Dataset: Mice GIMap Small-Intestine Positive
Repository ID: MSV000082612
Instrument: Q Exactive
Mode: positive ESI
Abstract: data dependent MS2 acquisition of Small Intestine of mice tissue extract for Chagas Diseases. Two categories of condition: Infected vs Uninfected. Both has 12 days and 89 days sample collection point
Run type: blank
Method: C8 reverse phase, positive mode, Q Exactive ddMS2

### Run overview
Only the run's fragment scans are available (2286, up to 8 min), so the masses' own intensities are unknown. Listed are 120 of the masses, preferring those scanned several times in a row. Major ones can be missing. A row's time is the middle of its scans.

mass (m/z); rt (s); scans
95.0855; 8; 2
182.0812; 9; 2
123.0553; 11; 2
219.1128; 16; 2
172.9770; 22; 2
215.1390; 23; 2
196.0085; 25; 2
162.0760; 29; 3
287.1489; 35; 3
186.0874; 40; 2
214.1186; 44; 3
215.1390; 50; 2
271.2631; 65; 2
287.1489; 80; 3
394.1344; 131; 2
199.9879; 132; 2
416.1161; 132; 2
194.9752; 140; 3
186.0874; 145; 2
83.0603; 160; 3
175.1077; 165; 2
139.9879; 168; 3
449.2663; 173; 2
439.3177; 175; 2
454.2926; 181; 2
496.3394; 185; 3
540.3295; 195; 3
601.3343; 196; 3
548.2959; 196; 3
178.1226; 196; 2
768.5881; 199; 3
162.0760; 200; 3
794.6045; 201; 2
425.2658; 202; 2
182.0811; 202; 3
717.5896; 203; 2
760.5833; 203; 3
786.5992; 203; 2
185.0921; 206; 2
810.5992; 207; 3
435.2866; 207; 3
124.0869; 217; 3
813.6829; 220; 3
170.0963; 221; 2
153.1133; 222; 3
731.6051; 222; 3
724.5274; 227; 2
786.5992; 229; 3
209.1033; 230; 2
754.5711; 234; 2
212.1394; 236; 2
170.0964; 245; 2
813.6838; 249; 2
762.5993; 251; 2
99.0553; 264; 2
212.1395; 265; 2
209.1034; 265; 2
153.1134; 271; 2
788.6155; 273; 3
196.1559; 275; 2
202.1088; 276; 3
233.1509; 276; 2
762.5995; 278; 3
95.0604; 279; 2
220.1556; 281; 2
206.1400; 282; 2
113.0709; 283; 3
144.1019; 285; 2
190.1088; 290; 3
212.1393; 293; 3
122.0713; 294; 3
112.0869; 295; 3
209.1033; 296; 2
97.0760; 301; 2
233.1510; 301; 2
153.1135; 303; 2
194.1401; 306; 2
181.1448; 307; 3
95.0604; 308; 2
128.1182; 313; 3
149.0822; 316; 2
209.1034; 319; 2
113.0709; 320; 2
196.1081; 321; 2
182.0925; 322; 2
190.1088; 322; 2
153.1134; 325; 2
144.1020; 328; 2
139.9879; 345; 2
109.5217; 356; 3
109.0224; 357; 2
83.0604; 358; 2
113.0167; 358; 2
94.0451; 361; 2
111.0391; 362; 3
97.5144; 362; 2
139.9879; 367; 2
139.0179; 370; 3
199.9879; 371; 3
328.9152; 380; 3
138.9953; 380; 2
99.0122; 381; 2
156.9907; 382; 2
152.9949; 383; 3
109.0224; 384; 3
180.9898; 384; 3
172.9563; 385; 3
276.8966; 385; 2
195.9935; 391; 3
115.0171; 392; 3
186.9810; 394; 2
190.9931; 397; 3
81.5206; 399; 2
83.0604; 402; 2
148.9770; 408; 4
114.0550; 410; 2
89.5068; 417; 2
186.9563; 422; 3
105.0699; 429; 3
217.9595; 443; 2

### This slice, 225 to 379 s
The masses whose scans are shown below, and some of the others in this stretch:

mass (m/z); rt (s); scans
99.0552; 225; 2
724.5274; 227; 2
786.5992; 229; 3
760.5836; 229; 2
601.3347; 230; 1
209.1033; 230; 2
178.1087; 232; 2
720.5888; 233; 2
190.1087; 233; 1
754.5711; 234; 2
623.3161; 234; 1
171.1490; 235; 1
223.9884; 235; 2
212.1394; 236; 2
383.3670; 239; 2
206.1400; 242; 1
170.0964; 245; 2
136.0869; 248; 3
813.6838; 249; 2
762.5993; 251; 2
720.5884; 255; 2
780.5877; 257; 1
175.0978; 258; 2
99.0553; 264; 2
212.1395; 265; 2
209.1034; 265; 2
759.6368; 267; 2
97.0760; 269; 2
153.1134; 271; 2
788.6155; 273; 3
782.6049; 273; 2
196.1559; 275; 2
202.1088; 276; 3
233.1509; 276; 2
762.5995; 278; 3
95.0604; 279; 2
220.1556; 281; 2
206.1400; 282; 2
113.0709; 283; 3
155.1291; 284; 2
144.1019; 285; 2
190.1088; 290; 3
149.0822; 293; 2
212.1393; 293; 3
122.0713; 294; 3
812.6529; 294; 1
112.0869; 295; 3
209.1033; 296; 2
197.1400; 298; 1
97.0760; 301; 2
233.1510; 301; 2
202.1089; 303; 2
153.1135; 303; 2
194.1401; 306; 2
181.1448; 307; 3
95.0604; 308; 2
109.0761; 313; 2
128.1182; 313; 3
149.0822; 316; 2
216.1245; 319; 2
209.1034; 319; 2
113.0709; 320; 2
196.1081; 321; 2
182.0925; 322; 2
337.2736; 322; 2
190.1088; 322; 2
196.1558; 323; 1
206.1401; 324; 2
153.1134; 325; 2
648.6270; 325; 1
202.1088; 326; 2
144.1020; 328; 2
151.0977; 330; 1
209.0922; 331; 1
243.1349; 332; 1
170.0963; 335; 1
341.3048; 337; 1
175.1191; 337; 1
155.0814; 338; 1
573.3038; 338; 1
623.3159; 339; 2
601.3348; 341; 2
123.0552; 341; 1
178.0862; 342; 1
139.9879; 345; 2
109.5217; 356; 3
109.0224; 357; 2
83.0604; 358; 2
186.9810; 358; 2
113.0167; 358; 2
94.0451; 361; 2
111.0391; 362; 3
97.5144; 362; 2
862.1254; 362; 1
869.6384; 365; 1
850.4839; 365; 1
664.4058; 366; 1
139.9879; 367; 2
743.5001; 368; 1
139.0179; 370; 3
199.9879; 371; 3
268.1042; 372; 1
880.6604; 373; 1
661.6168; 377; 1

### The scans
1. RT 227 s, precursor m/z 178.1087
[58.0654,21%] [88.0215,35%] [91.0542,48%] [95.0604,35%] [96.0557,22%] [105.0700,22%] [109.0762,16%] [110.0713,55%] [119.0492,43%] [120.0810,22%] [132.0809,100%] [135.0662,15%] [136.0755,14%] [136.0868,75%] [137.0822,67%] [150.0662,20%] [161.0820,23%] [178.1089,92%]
Composition C8H12N5+; not identified further. (p = 1.00).
Peak formulas, by exact mass:
  178.1089 = C8H12N5+ precursor
  161.0820 = C8H9N4+ (loss of NH3)
  137.0822 = C6H9N4+ (loss of C2H3N)
  136.0868 = C7H10N3+ (loss of CH2N2)
  135.0662 = C6H7N4+ (loss of C2H5N)
  110.0713 = C5H8N3+ (loss of C3H4N2)
  109.0762 = C6H9N2+ (loss of C2H3N3)
  96.0557 = C4H6N3+ (loss of C4H6N2)
  95.0604 = C5H7N2+ (loss of C3H5N3)
  58.0654 = C3H8N+ (loss of C5H4N4)

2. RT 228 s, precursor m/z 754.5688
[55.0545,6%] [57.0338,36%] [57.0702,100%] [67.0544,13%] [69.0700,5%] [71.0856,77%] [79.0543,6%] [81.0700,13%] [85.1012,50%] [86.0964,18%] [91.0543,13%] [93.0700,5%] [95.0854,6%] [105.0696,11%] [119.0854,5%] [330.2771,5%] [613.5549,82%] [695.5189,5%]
Small ions: 105.0696 C8H9+, 95.0854 C7H11+, 93.0700 C7H9+, 91.0543 C7H7+, 86.0964 C5H12N+, 85.1012 C6H13+, 81.0700 C6H9+, 79.0543 C6H7+, 71.0856 C5H11+, 67.0544 C5H7+, 57.0702 C4H9+, 57.0338 C3H5O+, 55.0545 C4H7+. No formula scored well. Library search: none.

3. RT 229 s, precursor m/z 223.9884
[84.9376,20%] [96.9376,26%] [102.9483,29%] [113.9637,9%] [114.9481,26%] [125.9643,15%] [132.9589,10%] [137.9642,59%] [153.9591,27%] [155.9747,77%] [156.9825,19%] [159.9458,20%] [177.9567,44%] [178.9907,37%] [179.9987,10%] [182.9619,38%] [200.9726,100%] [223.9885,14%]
Reads as inorganic or metal-containing ion. This scan alone may not settle the call. (p = 0.78)

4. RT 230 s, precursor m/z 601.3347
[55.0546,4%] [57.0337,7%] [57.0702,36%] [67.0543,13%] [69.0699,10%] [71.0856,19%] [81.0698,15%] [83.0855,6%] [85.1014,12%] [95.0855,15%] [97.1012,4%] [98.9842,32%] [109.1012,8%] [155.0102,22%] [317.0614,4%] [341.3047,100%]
Lipid LPI 18:0 (C27H53O12P, [M+H]+); chains and positions are not fixed. (p = 0.95).
Peak formulas, by exact mass:
  341.3047 = C21H41O3+
  155.0102 = C3H8O5P+
  109.1012 = C8H13+
  98.9842 = H4O4P+
  95.0855 = C7H11+
  85.1014 = C6H13+
  83.0855 = C6H11+
  81.0698 = C6H9+
  71.0856 = C5H11+
  69.0699 = C5H9+
  67.0543 = C5H7+
  57.0702 = C4H9+
  57.0337 = C3H5O+

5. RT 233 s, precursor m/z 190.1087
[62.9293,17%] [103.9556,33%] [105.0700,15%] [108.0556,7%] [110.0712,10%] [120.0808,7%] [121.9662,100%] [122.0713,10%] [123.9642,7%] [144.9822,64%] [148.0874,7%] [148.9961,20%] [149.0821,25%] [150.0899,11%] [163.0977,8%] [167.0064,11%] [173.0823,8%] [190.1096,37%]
Composition C9H12N5+; not identified further. This scan alone may not settle the call. Some main peaks are unassigned, so the spectrum may be mixed.

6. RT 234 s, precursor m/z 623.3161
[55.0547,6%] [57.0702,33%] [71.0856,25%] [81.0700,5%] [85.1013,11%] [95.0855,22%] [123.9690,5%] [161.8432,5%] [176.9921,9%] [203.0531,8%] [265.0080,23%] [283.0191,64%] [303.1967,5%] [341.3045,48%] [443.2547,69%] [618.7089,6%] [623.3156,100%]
Elutes with scan 4, and the two masses fit one molecule, C27H53O12P, as [M+H]+ there and [M+Na]+ here. Likely the lipid LPI 18:0 (C27H53O12P, [M+Na]+). (p = 0.76).
Peak formulas, by exact mass:
  623.3156 = C27H53NaO12P+ precursor
  443.2547 = C21H41NaO6P+ (loss of C6H12O6)
  341.3045 = C21H41O3+
  283.0191 = C6H13NaO9P+
  265.0080 = C6H11NaO8P+
  203.0531 = C6H12NaO6+
  176.9921 = C3H7NaO5P+
  95.0855 = C7H11+
  85.1013 = C6H13+
  81.0700 = C6H9+
  71.0856 = C5H11+
  57.0702 = C4H9+
  55.0547 = C4H7+

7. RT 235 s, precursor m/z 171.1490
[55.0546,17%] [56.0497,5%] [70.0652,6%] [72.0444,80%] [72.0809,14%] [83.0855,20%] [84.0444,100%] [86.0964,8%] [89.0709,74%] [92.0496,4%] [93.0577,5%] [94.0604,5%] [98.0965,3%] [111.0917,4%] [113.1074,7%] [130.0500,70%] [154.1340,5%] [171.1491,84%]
Best ion formula, uncertain: C9H19N2O+. (p = 0.57).
Peak formulas, by exact mass:
  171.1491 = C9H19N2O+ precursor
  113.1074 = C6H13N2+ (loss of C3H6O)
  89.0709 = C3H9N2O+ (loss of C6H10)
  86.0964 = C5H12N+ (loss of C4H7NO)
  84.0444 = C4H6NO+ (loss of C5H13N)
  83.0855 = C6H11+ (loss of C3H8N2O)
  72.0809 = C4H10N+ (loss of C5H9NO)
  72.0444 = C3H6NO+ (loss of C6H13N)
  70.0652 = C4H8N+ (loss of C5H11NO)
  56.0497 = C3H6N+ (loss of C6H13NO)
  55.0546 = C4H7+ (loss of C5H12N2O)

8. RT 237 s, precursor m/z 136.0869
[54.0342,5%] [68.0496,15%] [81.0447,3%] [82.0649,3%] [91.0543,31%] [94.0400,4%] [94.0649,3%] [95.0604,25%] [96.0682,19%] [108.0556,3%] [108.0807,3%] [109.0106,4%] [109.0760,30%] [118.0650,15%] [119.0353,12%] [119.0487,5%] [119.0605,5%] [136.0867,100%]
Composition C7H10N3+; not identified further. (p = 1.00).
Peak formulas, by exact mass:
  136.0867 = C7H10N3+ precursor
  119.0605 = C7H7N2+ (loss of NH3)
  109.0760 = C6H9N2+ (loss of HCN)
  108.0556 = C5H6N3+ (loss of C2H4)
  95.0604 = C5H7N2+ (loss of C2H3N)
  94.0649 = C6H8N+ (loss of CH2N2)
  94.0400 = C4H4N3+ (loss of C3H6)
  82.0649 = C5H8N+ (loss of C2H2N2)
  81.0447 = C4H5N2+ (loss of C3H5N)
  68.0496 = C4H6N+ (loss of C3H4N2)
  54.0342 = C3H4N+ (loss of C4H6N2)

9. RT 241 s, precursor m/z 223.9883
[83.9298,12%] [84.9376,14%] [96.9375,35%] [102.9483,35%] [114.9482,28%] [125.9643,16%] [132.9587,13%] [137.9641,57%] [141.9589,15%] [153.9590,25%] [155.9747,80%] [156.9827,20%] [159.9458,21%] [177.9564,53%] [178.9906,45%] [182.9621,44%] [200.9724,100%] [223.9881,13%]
Reads as inorganic or metal-containing ion. (p = 0.80)

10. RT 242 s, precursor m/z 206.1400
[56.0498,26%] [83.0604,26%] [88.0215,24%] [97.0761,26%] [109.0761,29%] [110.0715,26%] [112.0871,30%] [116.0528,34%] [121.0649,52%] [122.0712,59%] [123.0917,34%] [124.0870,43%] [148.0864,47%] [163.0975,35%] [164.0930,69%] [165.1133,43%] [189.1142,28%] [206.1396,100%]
Best ion formula, uncertain: C10H16N5+. (p = 0.80).
Peak formulas, by exact mass:
  206.1396 = C10H16N5+ precursor
  189.1142 = C10H13N4+ (loss of NH3)
  165.1133 = C8H13N4+ (loss of C2H3N)
  164.0930 = C7H10N5+ (loss of C3H6)
  163.0975 = C8H11N4+ (loss of C2H5N)
  148.0864 = C8H10N3+ (loss of C2H6N2)
  124.0870 = C6H10N3+ (loss of C4H6N2)
  123.0917 = C7H11N2+ (loss of C3H5N3)
  122.0712 = C6H8N3+ (loss of C4H8N2)
  112.0871 = C5H10N3+ (loss of C5H6N2)
  110.0715 = C5H8N3+ (loss of C5H8N2)
  109.0761 = C6H9N2+ (loss of C4H7N3)
  97.0761 = C5H9N2+ (loss of C5H7N3)
  83.0604 = C4H7N2+ (loss of C6H9N3)
  56.0498 = C3H6N+ (loss of C7H10N4)

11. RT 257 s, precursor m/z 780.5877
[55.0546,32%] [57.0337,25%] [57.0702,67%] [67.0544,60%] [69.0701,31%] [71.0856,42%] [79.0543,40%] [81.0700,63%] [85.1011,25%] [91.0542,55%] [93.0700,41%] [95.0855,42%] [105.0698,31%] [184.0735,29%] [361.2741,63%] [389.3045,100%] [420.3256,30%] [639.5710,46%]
Composition C45H83NO7P+; not identified further. (p = 1.00). Likely class: Glycerophospholipids.
Peak formulas, by exact mass:
  639.5710 = C43H75O3+ (loss of C2H8NO4P)
  420.3256 = C29H42NO+
  389.3045 = C25H41O3+
  361.2741 = C23H37O3+
  184.0735 = C5H15NO4P+
  105.0698 = C8H9+
  95.0855 = C7H11+
  93.0700 = C7H9+
  91.0542 = C7H7+
  85.1011 = C6H13+
  81.0700 = C6H9+
  79.0543 = C6H7+
  71.0856 = C5H11+
  69.0701 = C5H9+
  67.0544 = C5H7+
  57.0702 = C4H9+
  57.0337 = C3H5O+
  55.0546 = C4H7+

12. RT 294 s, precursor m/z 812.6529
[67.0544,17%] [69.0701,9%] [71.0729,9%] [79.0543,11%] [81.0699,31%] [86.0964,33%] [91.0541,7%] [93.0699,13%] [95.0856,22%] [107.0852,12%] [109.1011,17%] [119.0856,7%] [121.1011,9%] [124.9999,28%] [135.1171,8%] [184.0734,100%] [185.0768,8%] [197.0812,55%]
Level 4: C47H91NO7P+.
Peak formulas, by exact mass:
  197.0812 = C10H13O4+
  184.0734 = C5H15NO4P+
  135.1171 = C10H15+
  124.9999 = C2H6O4P+
  121.1011 = C9H13+
  119.0856 = C9H11+
  109.1011 = C8H13+
  107.0852 = C8H11+
  95.0856 = C7H11+
  93.0699 = C7H9+
  91.0541 = C7H7+
  86.0964 = C5H12N+
  81.0699 = C6H9+
  79.0543 = C6H7+
  69.0701 = C5H9+
  67.0544 = C5H7+

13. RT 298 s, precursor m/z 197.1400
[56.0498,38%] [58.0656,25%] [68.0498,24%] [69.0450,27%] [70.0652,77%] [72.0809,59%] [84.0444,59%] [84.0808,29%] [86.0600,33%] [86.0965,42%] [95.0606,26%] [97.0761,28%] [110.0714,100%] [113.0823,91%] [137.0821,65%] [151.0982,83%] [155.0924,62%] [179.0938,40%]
Composition C9H17N4O+; not identified further. This ion alone may not settle the call. (p = 0.97).
Peak formulas, by exact mass:
  155.0924 = C6H11N4O+ (loss of C3H6)
  151.0982 = C7H11N4+ (loss of C2H6O)
  137.0821 = C6H9N4+ (loss of C3H8O)
  113.0823 = C4H9N4+ (loss of C5H8O)
  110.0714 = C5H8N3+ (loss of C4H9NO)
  97.0761 = C5H9N2+ (loss of C4H8N2O)
  95.0606 = C5H7N2+ (loss of C4H10N2O)
  86.0965 = C5H12N+ (loss of C4H5N3O)
  86.0600 = C4H8NO+ (loss of C5H9N3)
  84.0808 = C5H10N+ (loss of C4H7N3O)
  84.0444 = C4H6NO+ (loss of C5H11N3)
  72.0809 = C4H10N+ (loss of C5H7N3O)
  70.0652 = C4H8N+ (loss of C5H9N3O)
  69.0450 = C3H5N2+ (loss of C6H12N2O)
  68.0498 = C4H6N+ (loss of C5H11N3O)
  58.0656 = C3H8N+ (loss of C6H9N3O)
  56.0498 = C3H6N+ (loss of C6H11N3O)

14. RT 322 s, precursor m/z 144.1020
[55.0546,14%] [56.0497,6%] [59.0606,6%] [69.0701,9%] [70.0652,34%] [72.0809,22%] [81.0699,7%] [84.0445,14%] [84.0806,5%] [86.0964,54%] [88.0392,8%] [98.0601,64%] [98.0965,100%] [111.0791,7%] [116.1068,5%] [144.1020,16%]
Composition C7H14NO2+; not identified further. (p = 1.00).
Peak formulas, by exact mass:
  144.1020 = C7H14NO2+ precursor
  116.1068 = C6H14NO+ (loss of CO)
  98.0965 = C6H12N+ (loss of CH2O2)
  98.0601 = C5H8NO+ (loss of C2H6O)
  88.0392 = C3H6NO2+ (loss of C4H8)
  86.0964 = C5H12N+ (loss of C2H2O2)
  84.0806 = C5H10N+ (loss of C2H4O2)
  84.0445 = C4H6NO+ (loss of C3H8O)
  81.0699 = C6H9+ (loss of CH5NO2)
  72.0809 = C4H10N+ (loss of C3H4O2)
  70.0652 = C4H8N+ (loss of C3H6O2)
  69.0701 = C5H9+ (loss of C2H5NO2)
  56.0497 = C3H6N+ (loss of C4H8O2)
  55.0546 = C4H7+ (loss of C3H7NO2)

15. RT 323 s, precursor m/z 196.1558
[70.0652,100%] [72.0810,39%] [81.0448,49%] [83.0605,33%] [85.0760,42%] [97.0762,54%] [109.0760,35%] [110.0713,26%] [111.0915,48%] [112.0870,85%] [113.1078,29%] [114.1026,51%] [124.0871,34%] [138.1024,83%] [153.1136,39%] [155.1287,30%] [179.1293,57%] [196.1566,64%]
Composition C9H18N5+; not identified further. (p = 0.98).
Peak formulas, by exact mass:
  196.1566 = C9H18N5+ precursor
  179.1293 = C9H15N4+ (loss of NH3)
  155.1287 = C7H15N4+ (loss of C2H3N)
  153.1136 = C7H13N4+ (loss of C2H5N)
  138.1024 = C7H12N3+ (loss of C2H6N2)
  124.0871 = C6H10N3+ (loss of C3H8N2)
  114.1026 = C5H12N3+ (loss of C4H6N2)
  113.1078 = C6H13N2+ (loss of C3H5N3)
  112.0870 = C5H10N3+ (loss of C4H8N2)
  111.0915 = C6H11N2+ (loss of C3H7N3)
  110.0713 = C5H8N3+ (loss of C4H10N2)
  109.0760 = C6H9N2+ (loss of C3H9N3)
  97.0762 = C5H9N2+ (loss of C4H9N3)
  85.0760 = C4H9N2+ (loss of C5H9N3)
  83.0605 = C4H7N2+ (loss of C5H11N3)
  81.0448 = C4H5N2+ (loss of C5H13N3)
  72.0810 = C4H10N+ (loss of C5H8N4)
  70.0652 = C4H8N+ (loss of C5H10N4)

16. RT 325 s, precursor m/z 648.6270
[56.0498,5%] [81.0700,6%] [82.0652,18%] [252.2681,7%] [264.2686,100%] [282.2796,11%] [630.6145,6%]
Level 3: Cer 18:1;O2/24:1 | C42H81NO3 | [M+H]+.
Peak formulas, by exact mass:
  282.2796 = C18H36NO+
  264.2686 = C18H34N+
  252.2681 = C17H34N+
  82.0652 = C5H8N+
  81.0700 = C6H9+
  56.0498 = C3H6N+

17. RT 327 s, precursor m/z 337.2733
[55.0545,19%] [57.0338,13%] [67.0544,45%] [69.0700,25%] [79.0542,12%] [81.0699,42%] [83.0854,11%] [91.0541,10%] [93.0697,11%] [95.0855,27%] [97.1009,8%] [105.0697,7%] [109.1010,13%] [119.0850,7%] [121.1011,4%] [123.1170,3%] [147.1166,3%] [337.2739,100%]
Composition C21H37O3+; not identified further. (p = 1.00).
Peak formulas, by exact mass:
  337.2739 = C21H37O3+ precursor
  147.1166 = C11H15+ (loss of C10H22O3)
  123.1170 = C9H15+
  121.1011 = C9H13+
  119.0850 = C9H11+
  109.1010 = C8H13+
  105.0697 = C8H9+
  97.1009 = C7H13+
  95.0855 = C7H11+
  93.0697 = C7H9+
  91.0541 = C7H7+
  83.0854 = C6H11+
  81.0699 = C6H9+
  79.0542 = C6H7+
  69.0700 = C5H9+
  67.0544 = C5H7+
  57.0338 = C3H5O+
  55.0545 = C4H7+

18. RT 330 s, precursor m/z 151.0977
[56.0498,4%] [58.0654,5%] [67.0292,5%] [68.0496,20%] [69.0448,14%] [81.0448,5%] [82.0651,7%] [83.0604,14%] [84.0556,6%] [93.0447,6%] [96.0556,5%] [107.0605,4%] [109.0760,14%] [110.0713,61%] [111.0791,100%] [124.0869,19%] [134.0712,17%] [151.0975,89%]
Composition C7H11N4+; not identified further. (p = 0.99).
Peak formulas, by exact mass:
  151.0975 = C7H11N4+ precursor
  134.0712 = C7H8N3+ (loss of NH3)
  124.0869 = C6H10N3+ (loss of HCN)
  110.0713 = C5H8N3+ (loss of C2H3N)
  109.0760 = C6H9N2+ (loss of CH2N2)
  107.0605 = C6H7N2+ (loss of CH4N2)
  96.0556 = C4H6N3+ (loss of C3H5N)
  93.0447 = C5H5N2+ (loss of C2H6N2)
  84.0556 = C3H6N3+ (loss of C4H5N)
  83.0604 = C4H7N2+ (loss of C3H4N2)
  82.0651 = C5H8N+ (loss of C2H3N3)
  81.0448 = C4H5N2+ (loss of C3H6N2)
  69.0448 = C3H5N2+ (loss of C4H6N2)
  68.0496 = C4H6N+ (loss of C3H5N3)
  67.0292 = C3H3N2+ (loss of C4H8N2)
  58.0654 = C3H8N+ (loss of C4H3N3)
  56.0498 = C3H6N+ (loss of C4H5N3)

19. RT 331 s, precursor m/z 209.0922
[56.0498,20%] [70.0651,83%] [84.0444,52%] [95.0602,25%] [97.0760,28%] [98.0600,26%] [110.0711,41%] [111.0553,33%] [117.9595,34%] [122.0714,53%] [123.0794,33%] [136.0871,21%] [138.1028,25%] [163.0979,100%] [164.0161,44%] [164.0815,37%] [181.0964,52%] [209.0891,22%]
Best ion formula, uncertain: C10H13N2O3+. This ion alone may not settle the call. (p = 0.72).
Peak formulas, by exact mass:
  181.0964 = C9H13N2O2+ (loss of CO)
  111.0553 = C5H7N2O+ (loss of C5H6O2)
  98.0600 = C5H8NO+ (loss of C5H5NO2)
  97.0760 = C5H9N2+ (loss of C5H4O3)
  95.0602 = C5H7N2+ (loss of C5H6O3)
  84.0444 = C4H6NO+ (loss of C6H7NO2)
  70.0651 = C4H8N+ (loss of C6H5NO3)
  56.0498 = C3H6N+ (loss of C7H7NO3)

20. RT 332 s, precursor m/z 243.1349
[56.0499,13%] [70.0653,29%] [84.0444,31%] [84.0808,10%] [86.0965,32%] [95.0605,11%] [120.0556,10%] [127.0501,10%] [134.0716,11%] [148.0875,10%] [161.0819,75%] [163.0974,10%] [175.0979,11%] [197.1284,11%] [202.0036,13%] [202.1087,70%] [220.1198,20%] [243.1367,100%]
Composition C12H15N6+; not identified further. This ion alone may not settle the call. (p = 0.95).
Peak formulas, by exact mass:
  243.1367 = C12H15N6+ precursor
  202.1087 = C10H12N5+ (loss of C2H3N)
  175.0979 = C9H11N4+ (loss of C3H4N2)
  163.0974 = C8H11N4+ (loss of C4H4N2)
  161.0819 = C8H9N4+ (loss of C4H6N2)
  148.0875 = C8H10N3+ (loss of C4H5N3)
  134.0716 = C7H8N3+ (loss of C5H7N3)
  120.0556 = C6H6N3+ (loss of C6H9N3)
  95.0605 = C5H7N2+ (loss of C7H8N4)
  84.0808 = C5H10N+ (loss of C7H5N5)
  70.0653 = C4H8N+ (loss of C8H7N5)
  56.0499 = C3H6N+ (loss of C9H9N5)

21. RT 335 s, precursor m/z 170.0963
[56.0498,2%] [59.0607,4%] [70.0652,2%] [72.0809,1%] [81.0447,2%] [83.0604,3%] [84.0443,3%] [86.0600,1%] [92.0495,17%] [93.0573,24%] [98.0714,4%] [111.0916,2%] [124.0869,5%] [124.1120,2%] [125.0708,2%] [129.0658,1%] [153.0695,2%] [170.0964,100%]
Composition C12H12N+; not identified further. (p = 1.00). Likely class: Benzene and substituted derivatives.
Peak formulas, by exact mass:
  170.0964 = C12H12N+ precursor
  153.0695 = C12H9+ (loss of NH3)
  93.0573 = C6H7N+•
  92.0495 = C6H6N+ (loss of C6H6)
  70.0652 = C4H8N+ (loss of C8H4)
  56.0498 = C3H6N+ (loss of C9H6)

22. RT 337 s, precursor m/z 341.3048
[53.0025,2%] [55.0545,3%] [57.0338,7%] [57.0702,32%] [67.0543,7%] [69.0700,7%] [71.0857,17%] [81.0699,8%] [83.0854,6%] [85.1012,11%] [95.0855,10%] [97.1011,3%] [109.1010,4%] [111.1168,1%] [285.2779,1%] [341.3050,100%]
Composition C21H41O3+; not identified further. (p = 1.00). Likely class: Glycerolipids. May be an in-source fragment.
Peak formulas, by exact mass:
  341.3050 = C21H41O3+ precursor
  109.1010 = C8H13+
  97.1011 = C7H13+
  95.0855 = C7H11+
  85.1012 = C6H13+
  83.0854 = C6H11+
  81.0699 = C6H9+
  71.0857 = C5H11+
  69.0700 = C5H9+
  67.0543 = C5H7+
  57.0702 = C4H9+
  57.0338 = C3H5O+
  55.0545 = C4H7+
  53.0025 = C3HO+

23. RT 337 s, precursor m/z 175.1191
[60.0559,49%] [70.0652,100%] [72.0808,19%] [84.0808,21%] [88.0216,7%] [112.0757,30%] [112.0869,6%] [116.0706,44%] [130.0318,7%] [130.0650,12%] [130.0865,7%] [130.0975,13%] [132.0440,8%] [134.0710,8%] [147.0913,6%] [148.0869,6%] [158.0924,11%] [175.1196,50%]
C6H15N4O2+; most likely C6H14N4O2 as [M+H]+. No structure assigned. (p = 0.87). Likely class: Carboxylic acids and derivatives.
Ranked candidates for C6H14N4O2 [M+H]+:
  40% Arginine, NC(N)=NCCCC(N)C(=O)O
  60% not listed
Peak formulas, by exact mass:
  175.1196 = C6H15N4O2+ precursor
  158.0924 = C6H12N3O2+ (loss of NH3)
  130.0975 = C5H12N3O+ (loss of CH3NO)
  116.0706 = C5H10NO2+ (loss of CH5N3)
  112.0869 = C5H10N3+ (loss of CH5NO2)
  84.0808 = C5H10N+ (loss of CH5N3O2)
  72.0808 = C4H10N+ (loss of C2H5N3O2)
  70.0652 = C4H8N+ (loss of C2H7N3O2)

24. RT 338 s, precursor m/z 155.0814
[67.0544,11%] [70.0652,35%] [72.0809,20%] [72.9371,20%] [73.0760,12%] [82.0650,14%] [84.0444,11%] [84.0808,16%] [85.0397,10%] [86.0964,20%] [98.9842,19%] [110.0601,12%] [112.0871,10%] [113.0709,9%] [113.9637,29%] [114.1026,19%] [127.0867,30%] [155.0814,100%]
Composition C7H11N2O2+; not identified further. (p = 0.99).
Ranked candidates for C7H10N2O2 [M+H]+:
  7% Cyclo-prolylglycine, O=C1NCC(=O)N2CCCC12
  5% 1,3,4,7,8,8a-hexahydropyrrolo[1,2-a]pyrimidine-2,6-dione, O=C1CCN2C(=O)CCC2N1
  3% 3-prop-2-enylpiperazine-2,5-dione, C=CCC1NC(=O)CNC1=O
  85% not listed
Peak formulas, by exact mass:
  155.0814 = C7H11N2O2+ precursor
  127.0867 = C6H11N2O+ (loss of CO)
  113.0709 = C5H9N2O+ (loss of C2H2O)
  110.0601 = C6H8NO+ (loss of CH3NO)
  85.0397 = C3H5N2O+ (loss of C4H6O)
  84.0808 = C5H10N+ (loss of C2HNO2)
  84.0444 = C4H6NO+ (loss of C3H5NO)
  82.0650 = C5H8N+ (loss of C2H3NO2)
  73.0760 = C3H9N2+ (loss of C4H2O2)
  72.0809 = C4H10N+ (loss of C3HNO2)
  70.0652 = C4H8N+ (loss of C3H3NO2)
  67.0544 = C5H7+ (loss of C2H4N2O2)

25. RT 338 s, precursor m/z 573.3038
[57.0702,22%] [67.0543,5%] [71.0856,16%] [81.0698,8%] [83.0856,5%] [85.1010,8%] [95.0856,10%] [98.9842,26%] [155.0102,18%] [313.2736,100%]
Lipid LPI 16:0 (C25H49O12P, [M+H]+); chains and positions are not fixed. (p = 0.97).
Peak formulas, by exact mass:
  313.2736 = C19H37O3+
  155.0102 = C3H8O5P+
  98.9842 = H4O4P+
  95.0856 = C7H11+
  85.1010 = C6H13+
  83.0856 = C6H11+
  81.0698 = C6H9+
  71.0856 = C5H11+
  67.0543 = C5H7+
  57.0702 = C4H9+

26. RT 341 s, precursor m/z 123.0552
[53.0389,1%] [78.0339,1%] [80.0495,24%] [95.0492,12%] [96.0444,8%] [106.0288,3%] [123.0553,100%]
Formula C6H6N2O, ion [M+H]+. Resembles Nicotinamide (C(N)(=O)c1cccnc1) but not peak for peak; possibly an isomer. The isomer Isonicotinamide (NC(=O)c1ccncc1) fits about as well. Class: Organoheterocyclic compounds / Pyridines and derivatives.
Peak formulas, by exact mass:
  123.0553 = C6H7N2O+ precursor
  106.0288 = C6H4NO+ (loss of NH3)
  96.0444 = C5H6NO+ (loss of HCN)
  80.0495 = C5H6N+ (loss of HNCO)
  78.0339 = C5H4N+ (loss of CH3NO)
  53.0389 = C4H5+ (loss of C2H2N2O)

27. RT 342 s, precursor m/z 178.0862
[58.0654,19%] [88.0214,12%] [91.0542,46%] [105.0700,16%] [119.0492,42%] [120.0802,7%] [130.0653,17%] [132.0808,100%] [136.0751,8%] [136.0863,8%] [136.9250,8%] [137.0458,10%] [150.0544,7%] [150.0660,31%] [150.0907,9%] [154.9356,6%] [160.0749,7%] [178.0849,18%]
Composition C10H12NO2+; not identified further. (p = 0.99).
Peak formulas, by exact mass:
  178.0849 = C10H12NO2+ precursor
  160.0749 = C10H10NO+ (loss of H2O)
  150.0907 = C9H12NO+ (loss of CO)
  150.0544 = C8H8NO2+ (loss of C2H4)
  136.0751 = C8H10NO+ (loss of C2H2O)
  132.0808 = C9H10N+ (loss of CH2O2)
  130.0653 = C9H8N+ (loss of CH4O2)
  120.0802 = C8H10N+ (loss of C2H2O2)
  119.0492 = C8H7O+ (loss of C2H5NO)
  105.0700 = C8H9+ (loss of C2H3NO2)
  91.0542 = C7H7+ (loss of C3H5NO2)
  58.0654 = C3H8N+ (loss of C7H4O2)

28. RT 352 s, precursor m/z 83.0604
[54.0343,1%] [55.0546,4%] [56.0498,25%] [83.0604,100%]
C4H7N2+; most likely C4H6N2 as [M+H]+. No structure assigned. (p = 0.99). Likely class: Azoles.
Ranked candidates for C4H6N2 [M+H]+:
  41% Fomepizole, Cc1cn[nH]c1
  12% 4-methylimidazole, Cc1cnc[nH]1
  4% 1-Methylimidazole, Cn1ccnc1
  43% not listed
Peak formulas, by exact mass:
  83.0604 = C4H7N2+ precursor
  56.0498 = C3H6N+ (loss of HCN)

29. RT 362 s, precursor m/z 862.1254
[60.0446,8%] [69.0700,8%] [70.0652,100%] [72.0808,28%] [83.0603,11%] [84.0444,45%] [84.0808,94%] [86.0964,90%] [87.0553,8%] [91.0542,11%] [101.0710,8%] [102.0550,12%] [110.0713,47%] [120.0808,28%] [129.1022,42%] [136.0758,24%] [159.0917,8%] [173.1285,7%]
Small ions: 173.1285 C8H17N2O2+, 159.0917 C10H11N2+, 136.0758 C8H10NO+, 129.1022 C6H13N2O+, 120.0808 C8H10N+, 110.0713 C5H8N3+, 102.0550 C4H8NO2+, 101.0710 C4H9N2O+, 91.0542 C7H7+, 87.0553 C3H7N2O+, 86.0964 C5H12N+, 84.0808 C5H10N+, 84.0444 C4H6NO+, 83.0603 C4H7N2+, 72.0808 C4H10N+, 70.0652 C4H8N+, 69.0700 C5H9+, 60.0446 C2H6NO+. No formula scored well. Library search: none.

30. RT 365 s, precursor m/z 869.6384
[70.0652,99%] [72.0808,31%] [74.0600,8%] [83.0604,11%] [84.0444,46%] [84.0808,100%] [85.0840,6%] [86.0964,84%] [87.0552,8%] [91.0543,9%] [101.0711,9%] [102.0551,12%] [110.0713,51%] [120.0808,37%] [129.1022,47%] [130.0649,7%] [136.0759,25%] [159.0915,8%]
Small ions: 159.0915 C10H11N2+, 136.0759 C8H10NO+, 130.0649 C9H8N+, 129.1022 C6H13N2O+, 120.0808 C8H10N+, 110.0713 C5H8N3+, 102.0551 C4H8NO2+, 101.0711 C4H9N2O+, 91.0543 C7H7+, 87.0552 C3H7N2O+, 86.0964 C5H12N+, 84.0808 C5H10N+, 84.0444 C4H6NO+, 83.0604 C4H7N2+, 74.0600 C3H8NO+, 72.0808 C4H10N+, 70.0652 C4H8N+. No formula scored well. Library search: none.

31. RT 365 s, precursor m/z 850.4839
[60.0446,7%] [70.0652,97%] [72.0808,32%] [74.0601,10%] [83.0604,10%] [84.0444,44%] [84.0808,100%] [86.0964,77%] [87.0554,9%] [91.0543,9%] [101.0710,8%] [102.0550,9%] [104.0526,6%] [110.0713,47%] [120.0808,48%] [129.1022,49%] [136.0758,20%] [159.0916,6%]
Small ions: 159.0916 C10H11N2+, 136.0758 C8H10NO+, 129.1022 C6H13N2O+, 120.0808 C8H10N+, 110.0713 C5H8N3+, 102.0550 C4H8NO2+, 101.0710 C4H9N2O+, 91.0543 C7H7+, 87.0554 C3H7N2O+, 86.0964 C5H12N+, 84.0808 C5H10N+, 84.0444 C4H6NO+, 83.0604 C4H7N2+, 74.0601 C3H8NO+, 72.0808 C4H10N+, 70.0652 C4H8N+, 60.0446 C2H6NO+. No formula scored well. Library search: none.

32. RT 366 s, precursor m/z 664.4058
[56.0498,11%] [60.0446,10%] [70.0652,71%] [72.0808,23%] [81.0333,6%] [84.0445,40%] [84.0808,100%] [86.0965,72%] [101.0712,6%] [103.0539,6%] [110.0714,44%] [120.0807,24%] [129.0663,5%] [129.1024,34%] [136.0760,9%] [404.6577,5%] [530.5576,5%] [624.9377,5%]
Small ions: 136.0760 C8H10NO+, 129.1024 C6H13N2O+, 120.0807 C8H10N+, 110.0714 C5H8N3+, 103.0539 C8H7+, 101.0712 C4H9N2O+, 86.0965 C5H12N+, 84.0808 C5H10N+, 84.0445 C4H6NO+, 81.0333 C5H5O+, 72.0808 C4H10N+, 70.0652 C4H8N+, 60.0446 C2H6NO+, 56.0498 C3H6N+. No formula scored well. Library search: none.

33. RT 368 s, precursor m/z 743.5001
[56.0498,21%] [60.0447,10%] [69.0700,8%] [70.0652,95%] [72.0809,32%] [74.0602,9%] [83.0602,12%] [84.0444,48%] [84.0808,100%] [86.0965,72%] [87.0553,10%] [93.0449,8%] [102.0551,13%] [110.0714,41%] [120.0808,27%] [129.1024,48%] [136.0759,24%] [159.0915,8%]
Small ions: 159.0915 C10H11N2+, 136.0759 C8H10NO+, 129.1024 C6H13N2O+, 120.0808 C8H10N+, 110.0714 C5H8N3+, 102.0551 C4H8NO2+, 93.0449 C5H5N2+, 87.0553 C3H7N2O+, 86.0965 C5H12N+, 84.0808 C5H10N+, 84.0444 C4H6NO+, 83.0602 C4H7N2+, 74.0602 C3H8NO+, 72.0809 C4H10N+, 70.0652 C4H8N+, 69.0700 C5H9+, 60.0447 C2H6NO+, 56.0498 C3H6N+. Ranked ion formulas (unconfirmed): C46H67N2O6+ 0.10. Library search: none.

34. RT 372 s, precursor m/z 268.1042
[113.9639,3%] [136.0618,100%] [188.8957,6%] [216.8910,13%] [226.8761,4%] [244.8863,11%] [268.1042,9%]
Likely Adenosine, Nc1ncnc2c1ncn2C1OC(CO)C(O)C1O or a close isomer (C10H13N5O4, [M+H]+). (p = 0.74). Likely class: Purine nucleosides.
Ranked candidates for C10H13N5O4 [M+H]+:
  31% Adenosine, Nc1ncnc2c1ncn2C1OC(CO)C(O)C1O
  69% not listed
Peak formulas, by exact mass:
  268.1042 = C10H14N5O4+ precursor
  136.0618 = C5H6N5+ (loss of C5H8O4)

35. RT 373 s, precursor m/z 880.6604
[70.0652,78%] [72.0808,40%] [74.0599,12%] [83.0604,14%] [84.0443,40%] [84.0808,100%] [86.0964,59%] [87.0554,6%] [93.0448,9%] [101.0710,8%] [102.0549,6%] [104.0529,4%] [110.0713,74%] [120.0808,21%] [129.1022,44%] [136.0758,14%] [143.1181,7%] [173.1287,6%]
Small ions: 173.1287 C8H17N2O2+, 143.1181 C7H15N2O+, 136.0758 C8H10NO+, 129.1022 C6H13N2O+, 120.0808 C8H10N+, 110.0713 C5H8N3+, 102.0549 C4H8NO2+, 101.0710 C4H9N2O+, 93.0448 C5H5N2+, 87.0554 C3H7N2O+, 86.0964 C5H12N+, 84.0808 C5H10N+, 84.0443 C4H6NO+, 83.0604 C4H7N2+, 74.0599 C3H8NO+, 72.0808 C4H10N+, 70.0652 C4H8N+. No formula scored well. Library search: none.

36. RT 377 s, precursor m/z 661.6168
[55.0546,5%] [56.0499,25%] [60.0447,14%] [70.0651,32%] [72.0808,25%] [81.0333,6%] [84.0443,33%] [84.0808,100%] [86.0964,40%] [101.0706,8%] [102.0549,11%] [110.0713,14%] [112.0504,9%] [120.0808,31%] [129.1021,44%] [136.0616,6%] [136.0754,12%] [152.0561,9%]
Small ions: 136.0754 C8H10NO+, 136.0616 C5H6N5+, 129.1021 C6H13N2O+, 120.0808 C8H10N+, 112.0504 C4H6N3O+, 110.0713 C5H8N3+, 102.0549 C4H8NO2+, 101.0706 C4H9N2O+, 86.0964 C5H12N+, 84.0808 C5H10N+, 84.0443 C4H6NO+, 81.0333 C5H5O+, 72.0808 C4H10N+, 70.0651 C4H8N+, 60.0447 C2H6NO+, 56.0499 C3H6N+, 55.0546 C4H7+. No formula scored well. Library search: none.

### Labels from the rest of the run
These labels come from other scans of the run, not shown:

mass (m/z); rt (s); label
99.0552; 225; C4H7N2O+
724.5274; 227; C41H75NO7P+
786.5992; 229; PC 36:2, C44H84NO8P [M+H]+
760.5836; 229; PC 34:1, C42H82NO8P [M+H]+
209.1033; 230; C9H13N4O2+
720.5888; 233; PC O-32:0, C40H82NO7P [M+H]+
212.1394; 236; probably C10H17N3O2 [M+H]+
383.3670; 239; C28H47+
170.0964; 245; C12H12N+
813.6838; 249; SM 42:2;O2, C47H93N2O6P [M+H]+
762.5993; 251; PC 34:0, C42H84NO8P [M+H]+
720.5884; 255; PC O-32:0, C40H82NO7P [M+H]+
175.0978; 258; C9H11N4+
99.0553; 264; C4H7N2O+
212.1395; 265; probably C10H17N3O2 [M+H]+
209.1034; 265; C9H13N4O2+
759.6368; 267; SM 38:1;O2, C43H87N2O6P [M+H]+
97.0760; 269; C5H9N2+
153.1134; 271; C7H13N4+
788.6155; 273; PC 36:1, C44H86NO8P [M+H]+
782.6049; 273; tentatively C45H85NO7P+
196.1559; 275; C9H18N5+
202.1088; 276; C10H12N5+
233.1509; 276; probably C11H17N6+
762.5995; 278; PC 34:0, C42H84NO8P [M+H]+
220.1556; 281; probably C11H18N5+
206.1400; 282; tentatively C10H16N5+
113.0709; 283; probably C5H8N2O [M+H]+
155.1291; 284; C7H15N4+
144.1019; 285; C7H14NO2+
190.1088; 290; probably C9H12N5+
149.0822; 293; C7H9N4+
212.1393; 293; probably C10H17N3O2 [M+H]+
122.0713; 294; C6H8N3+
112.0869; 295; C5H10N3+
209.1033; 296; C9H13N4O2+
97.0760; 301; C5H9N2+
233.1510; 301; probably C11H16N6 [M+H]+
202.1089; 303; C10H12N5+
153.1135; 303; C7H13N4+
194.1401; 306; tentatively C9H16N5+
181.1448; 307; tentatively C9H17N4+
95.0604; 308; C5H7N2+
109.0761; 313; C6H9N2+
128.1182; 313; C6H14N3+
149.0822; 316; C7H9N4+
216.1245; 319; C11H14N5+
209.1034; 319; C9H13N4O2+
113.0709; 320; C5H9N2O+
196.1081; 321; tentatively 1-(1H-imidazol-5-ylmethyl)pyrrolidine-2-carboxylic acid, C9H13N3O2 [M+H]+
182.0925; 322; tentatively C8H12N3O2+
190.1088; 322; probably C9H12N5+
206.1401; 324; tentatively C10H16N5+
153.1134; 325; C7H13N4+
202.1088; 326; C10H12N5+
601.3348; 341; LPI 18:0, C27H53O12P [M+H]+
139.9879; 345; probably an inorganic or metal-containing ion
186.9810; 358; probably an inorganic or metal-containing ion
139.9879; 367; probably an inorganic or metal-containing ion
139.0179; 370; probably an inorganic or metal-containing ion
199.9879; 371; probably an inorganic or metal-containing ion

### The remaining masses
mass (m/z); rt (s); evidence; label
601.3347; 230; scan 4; LPI 18:0, C27H53O12P [M+H]+
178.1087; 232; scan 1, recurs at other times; C8H12N5+ (perhaps background, or a peak's tail)
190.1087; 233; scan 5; probably C9H12N5+ (the spectrum may be mixed)
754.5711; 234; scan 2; unknown
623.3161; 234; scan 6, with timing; probably [M+Na]+ of the molecule that gives 601.3347 (LPI 18:0)
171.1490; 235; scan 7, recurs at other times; tentatively C9H19N2O+ (perhaps background, or a peak's tail)
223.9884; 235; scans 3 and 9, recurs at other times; probably an inorganic or metal-containing ion (perhaps background, or a peak's tail)
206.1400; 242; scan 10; tentatively C10H16N5+
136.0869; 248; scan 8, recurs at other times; C7H10N3+ (perhaps background, or a peak's tail)
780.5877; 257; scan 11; C45H83NO7P+
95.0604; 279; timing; probably [M+H-H2O]+ of the molecule that gives 113.0709 (C5H8N2O)
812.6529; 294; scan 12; C47H91NO7P+
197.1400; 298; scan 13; probably C9H17N4O+
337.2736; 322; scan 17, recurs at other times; C21H37O3+ (perhaps background, or a peak's tail)
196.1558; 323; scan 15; C9H18N5+
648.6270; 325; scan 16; Cer 18:1;O2/24:1, C42H81NO3 [M+H]+
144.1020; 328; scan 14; C7H14NO2+
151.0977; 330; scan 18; C7H11N4+
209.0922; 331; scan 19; tentatively C10H13N2O3+
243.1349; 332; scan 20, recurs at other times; probably C12H15N6+ (perhaps background, or a peak's tail)
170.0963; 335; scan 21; C12H12N+
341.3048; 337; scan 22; C21H41O3+
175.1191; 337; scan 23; probably C6H14N4O2 [M+H]+
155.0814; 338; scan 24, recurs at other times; C7H11N2O2+ (perhaps background, or a peak's tail)
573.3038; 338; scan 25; LPI 16:0, C25H49O12P [M+H]+
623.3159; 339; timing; probably [M+Na]+ of the molecule that gives 601.3348 (LPI 18:0)
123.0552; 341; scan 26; tentatively Nicotinamide or an isomer, C6H6N2O [M+H]+
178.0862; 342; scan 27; C10H12NO2+
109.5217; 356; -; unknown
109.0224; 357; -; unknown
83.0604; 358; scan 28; probably C4H6N2 [M+H]+
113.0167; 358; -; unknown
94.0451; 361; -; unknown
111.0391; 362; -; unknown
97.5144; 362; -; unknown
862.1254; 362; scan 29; unknown
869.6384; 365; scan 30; unknown
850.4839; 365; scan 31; unknown
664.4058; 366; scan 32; unknown
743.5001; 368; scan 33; unknown
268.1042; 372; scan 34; likely Adenosine or an isomer, C10H13N5O4 [M+H]+
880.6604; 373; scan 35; unknown
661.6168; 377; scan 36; unknown

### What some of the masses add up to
- At 230 s, 2 masses probably come from one molecule, LPI 18:0 (C27H53O12P): 601.3347 [M+H]+ and 623.3161 [M+Na]+.
- At 283 s, 2 masses probably come from one molecule, C5H8N2O: 113.0709 [M+H]+ and 95.0604 [M+H-H2O]+.
- At 341 s, 2 masses probably come from one molecule, LPI 18:0 (C27H53O12P): 601.3348 [M+H]+ and 623.3159 [M+Na]+.